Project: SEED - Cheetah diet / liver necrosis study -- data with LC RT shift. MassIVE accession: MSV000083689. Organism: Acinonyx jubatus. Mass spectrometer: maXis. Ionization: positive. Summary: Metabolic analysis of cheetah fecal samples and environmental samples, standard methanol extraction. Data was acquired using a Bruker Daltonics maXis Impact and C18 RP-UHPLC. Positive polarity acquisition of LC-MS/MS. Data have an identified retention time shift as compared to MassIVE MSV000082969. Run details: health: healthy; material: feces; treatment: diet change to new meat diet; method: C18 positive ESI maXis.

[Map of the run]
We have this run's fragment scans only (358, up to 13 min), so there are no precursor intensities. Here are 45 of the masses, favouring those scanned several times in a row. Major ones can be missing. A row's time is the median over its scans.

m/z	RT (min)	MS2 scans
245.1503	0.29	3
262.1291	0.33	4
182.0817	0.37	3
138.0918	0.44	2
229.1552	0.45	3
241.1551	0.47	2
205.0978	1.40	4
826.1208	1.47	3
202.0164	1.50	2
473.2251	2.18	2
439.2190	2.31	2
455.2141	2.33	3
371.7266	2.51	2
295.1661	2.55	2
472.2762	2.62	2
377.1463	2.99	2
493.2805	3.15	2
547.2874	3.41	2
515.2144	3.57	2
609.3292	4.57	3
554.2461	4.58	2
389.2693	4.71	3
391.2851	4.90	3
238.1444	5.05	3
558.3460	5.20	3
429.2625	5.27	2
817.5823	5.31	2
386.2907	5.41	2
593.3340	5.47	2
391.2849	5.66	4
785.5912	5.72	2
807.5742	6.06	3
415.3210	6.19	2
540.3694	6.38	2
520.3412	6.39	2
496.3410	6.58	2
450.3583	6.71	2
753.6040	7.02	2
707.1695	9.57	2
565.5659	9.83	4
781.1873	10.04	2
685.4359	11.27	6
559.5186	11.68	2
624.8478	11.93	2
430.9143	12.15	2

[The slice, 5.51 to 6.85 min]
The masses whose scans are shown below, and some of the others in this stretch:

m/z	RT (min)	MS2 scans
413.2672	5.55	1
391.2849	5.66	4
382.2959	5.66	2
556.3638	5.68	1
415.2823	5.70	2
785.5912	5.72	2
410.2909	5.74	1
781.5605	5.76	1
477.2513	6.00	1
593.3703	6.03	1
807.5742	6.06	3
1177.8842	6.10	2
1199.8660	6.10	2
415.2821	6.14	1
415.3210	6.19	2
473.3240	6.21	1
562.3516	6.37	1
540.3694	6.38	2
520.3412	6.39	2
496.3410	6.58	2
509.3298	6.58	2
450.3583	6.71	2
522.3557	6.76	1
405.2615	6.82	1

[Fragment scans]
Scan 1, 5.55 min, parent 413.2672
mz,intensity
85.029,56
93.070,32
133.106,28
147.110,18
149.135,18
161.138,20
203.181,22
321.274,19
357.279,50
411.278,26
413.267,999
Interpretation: Ion C24H38NaO4+, likely [M+Na]+ of C24H38O4; structure open. This scan alone may not settle the call. Confidence 0.89.
Peak assignments: 85.029 = C4H5O2+ | 93.070 = C7H9+ | 203.181 = C15H23+ | 413.267 = precursor
Structure candidates for C24H38O4 [M+Na]+, most likely first: Apocholic acid, CC(CCC(=O)O)C1CCC2=C3CCC4CC(O)CCC4(C)C3CC(O)C21C (29%) | 7alpha-hydroxy-3-oxo-5beta-cholan-24-oate, CC(CCC(=O)O)C1CCC2C3C(O)CC4CC(=O)CCC4(C)C3CCC12C (16%) | 3beta,6beta-Dihydroxychol-4-en-24-oic Acid, CC(CCC(=O)O)C1CCC2C3CC(O)C4=CC(O)CCC4(C)C3CCC12C (11%) | COC(=O)CC(C)C1CCC2C3C(O)CC4CC(=O)CCC4(C)C3CCC12C (5%) | 3beta,19-Dihydroxychol-5-en-24-oic Acid, CC(CCC(=O)O)C1CCC2C3CC=C4CC(O)CCC4(CO)C3CCC12C (4%) | other (35%)

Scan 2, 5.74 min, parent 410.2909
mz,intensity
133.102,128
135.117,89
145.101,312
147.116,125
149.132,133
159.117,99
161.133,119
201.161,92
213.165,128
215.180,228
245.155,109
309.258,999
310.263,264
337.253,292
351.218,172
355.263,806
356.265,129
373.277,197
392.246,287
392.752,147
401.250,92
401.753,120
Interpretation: Ion formula C23H40NO5+; adduct and structure open. This scan alone may not settle the call. Some main peaks are unassigned, so the spectrum may be mixed.

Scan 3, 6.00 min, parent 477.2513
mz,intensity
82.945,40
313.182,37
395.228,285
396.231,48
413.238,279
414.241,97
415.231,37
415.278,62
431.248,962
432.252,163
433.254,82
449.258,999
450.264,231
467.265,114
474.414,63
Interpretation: Losses from the precursor: CO to 449.258, CH2O2 to 431.248, CH2O2 + H2O to 413.238. Candidate ion formulas, none certain: C25H38N2O5P+, score 0.52. The first would be C25H37N2O5P as [M+H]+. If C25H38N2O5P+: fragments: 449.258 C24H38N2O4P+, 431.248 C24H36N2O3P+. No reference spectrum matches.

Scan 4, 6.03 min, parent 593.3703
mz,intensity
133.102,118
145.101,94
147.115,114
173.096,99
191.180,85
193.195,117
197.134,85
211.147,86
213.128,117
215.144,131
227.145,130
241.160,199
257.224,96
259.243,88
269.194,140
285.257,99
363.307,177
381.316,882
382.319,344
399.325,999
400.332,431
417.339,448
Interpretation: Ion C33H53O9+, likely [M+H]+ of C33H52O9; structure open. Confidence 0.73.
Peak assignments: 133.102 = C10H13+ | 145.101 = C11H13+ | 173.096 = C12H13O+ | 191.180 = C14H23+ | 193.195 = C14H25+ | 197.134 = C15H17+ | 213.128 = C15H17O+ | 215.144 = C15H19O+ | 227.145 = C16H19O+ | 241.160 = C17H21O+ | 259.243 = C19H31+ | 285.257 = C21H33+ | 363.307 = C27H39+ | 381.316 = C27H41O+ | 399.325 = C27H43O2+ | 417.339 = C27H45O3+

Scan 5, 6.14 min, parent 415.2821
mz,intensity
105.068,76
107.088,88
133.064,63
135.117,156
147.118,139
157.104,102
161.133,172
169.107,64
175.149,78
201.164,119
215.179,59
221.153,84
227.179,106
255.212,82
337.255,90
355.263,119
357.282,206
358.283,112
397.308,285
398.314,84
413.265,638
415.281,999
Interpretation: Ion formula C24H40NaO4+; adduct and structure open. Confidence 1.00. Likely class: Steroids and steroid derivatives.
Peak assignments: 133.064 = C7H10NaO+ | 135.117 = C10H15+ | 147.118 = C11H15+ | 161.133 = C12H17+ | 175.149 = C13H19+ | 201.164 = C15H21+ | 255.212 = C19H27+ | 337.255 = C24H33O+ | 357.282 = C24H37O2+ | 415.281 = precursor

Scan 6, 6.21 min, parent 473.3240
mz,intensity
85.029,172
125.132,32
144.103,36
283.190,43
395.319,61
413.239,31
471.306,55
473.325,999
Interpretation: Tentative composition C27H46NaO5+. Confidence 0.69.
Peak assignments: 85.029 = C4H5O2+ | 125.132 = C9H17+ | 395.319 = C24H43O4+ loss of C3H3NaO | 473.325 = precursor

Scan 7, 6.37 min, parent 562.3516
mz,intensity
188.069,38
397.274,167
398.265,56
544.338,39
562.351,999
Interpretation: [M+Na]+ of C33H49NO5; probably Phe-DCA, CC(CCC(=O)NC(Cc1ccccc1)C(=O)O)C1CCC2C3CCC4CC(O)CCC4(C)C3CC(O)C12C or a near isomer. Confidence 0.81. Likely class: Steroids and steroid derivatives.
Peak assignments: 188.069 = C9H11NNaO2+ | 544.338 = C33H47NNaO4+ loss of H2O | 562.351 = precursor
Structure candidates for C33H49NO5 [M+Na]+, most likely first: Phe-DCA, CC(CCC(=O)NC(Cc1ccccc1)C(=O)O)C1CCC2C3CCC4CC(O)CCC4(C)C3CC(O)C12C (40%) | Phenylalanine conjugated chenodeoxycholic acid, CC(CCC(=O)NC(Cc1ccccc1)C(=O)O)C1CCC2C3C(O)CC4CC(O)CCC4(C)C3CCC12C (14%) | COC(=O)C(NC(=O)CCC(C)C1CCC2C3CCC4CC(O)CCC4(C)C3CC(O)C12C)c1ccccc1 (6%) | other (40%)

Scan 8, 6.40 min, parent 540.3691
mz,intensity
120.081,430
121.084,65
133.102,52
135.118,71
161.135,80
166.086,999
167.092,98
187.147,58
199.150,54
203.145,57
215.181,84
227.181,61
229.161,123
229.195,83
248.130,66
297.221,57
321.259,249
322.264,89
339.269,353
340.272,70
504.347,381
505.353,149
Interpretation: Appears at about the same time as scan 7, and the two masses fit one molecule, C33H49NO5, as [M+Na]+ there and [M+H]+ here. [M+H]+, C33H49NO5, CC(CCC(=O)NC(Cc1ccccc1)C(=O)O)C1CCC2C3CCC4CC(O)CCC4(C)C3CC(O)C12C, Phe-DCA [level 2] Alternative with the same formula: Phenylalanine conjugated chenodeoxycholic acid (CC(CCC(=O)NC(Cc1ccccc1)C(=O)O)C1CCC2C3C(O)CC4CC(O)CCC4(C)C3CCC12C).
Peak assignments: 120.081 = C8H10N+ | 133.102 = C10H13+ | 135.118 = C10H15+ | 166.086 = C9H12NO2+ | 199.150 = C15H19+ | 203.145 = C14H19O+ | 215.181 = C16H23+ | 227.181 = C17H23+ | 229.161 = C16H21O+ | 229.195 = C17H25+ | 248.130 = C14H18NO3+ | 297.221 = C21H29O+ | 321.259 = C24H33+ | 339.269 = C24H35O+ | 504.347 = C33H46NO3+ loss of 2 H2O

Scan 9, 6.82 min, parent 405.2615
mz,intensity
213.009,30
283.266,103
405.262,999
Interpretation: Ion formula C22H38NaO5+; adduct and structure open. This scan alone may not settle the call. Confidence 0.90.
Peak assignments: 283.266 = C18H35O2+ | 405.262 = precursor
Structure candidates for C22H38O5 [M+Na]+, most likely first: misoprostol, CCCCC(C)(O)CC=CC1C(O)CC(=O)C1CCCCCCC(=O)OC (12%) | other (88%)

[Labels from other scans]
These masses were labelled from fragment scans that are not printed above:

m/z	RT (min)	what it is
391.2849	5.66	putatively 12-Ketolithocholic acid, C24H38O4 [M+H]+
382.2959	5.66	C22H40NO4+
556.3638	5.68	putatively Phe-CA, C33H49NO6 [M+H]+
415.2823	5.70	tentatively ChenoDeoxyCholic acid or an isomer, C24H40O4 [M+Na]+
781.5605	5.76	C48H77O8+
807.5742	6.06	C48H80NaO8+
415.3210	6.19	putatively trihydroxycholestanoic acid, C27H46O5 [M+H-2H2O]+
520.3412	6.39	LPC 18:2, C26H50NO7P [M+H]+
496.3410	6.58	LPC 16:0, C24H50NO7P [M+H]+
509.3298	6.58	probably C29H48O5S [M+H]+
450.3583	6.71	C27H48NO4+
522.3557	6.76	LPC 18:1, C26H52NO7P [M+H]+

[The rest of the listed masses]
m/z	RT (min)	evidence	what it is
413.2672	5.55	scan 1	probably C24H38O4 [M+Na]+
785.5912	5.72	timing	probably [2M+H]+ of the molecule that gives 415.2823 (tentatively ChenoDeoxyCholic acid or an isomer)
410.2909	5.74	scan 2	probably C23H40NO5+ (the spectrum may be mixed)
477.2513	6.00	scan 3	unassigned
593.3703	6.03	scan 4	probably C33H52O9 [M+H]+
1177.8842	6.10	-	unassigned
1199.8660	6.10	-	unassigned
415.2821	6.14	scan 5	C24H40NaO4+
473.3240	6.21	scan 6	tentatively C27H46NaO5+
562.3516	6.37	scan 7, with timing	probably [M+Na]+ of the molecule that gives 540.3694 (putatively Phe-DCA or an isomer)
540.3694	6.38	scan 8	putatively Phe-DCA or an isomer, C33H49NO5 [M+H]+
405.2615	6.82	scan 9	probably C22H38NaO5+

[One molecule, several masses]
- At 5.70 min, 2 masses probably come from one molecule, tentatively ChenoDeoxyCholic acid or an isomer (C24H40O4): 415.2823 [M+Na]+ and 785.5912 [2M+H]+.
- At 6.38 min, 2 masses probably come from one molecule, putatively Phe-DCA or an isomer (C33H49NO5): 540.3694 [M+H]+ and 562.3516 [M+Na]+.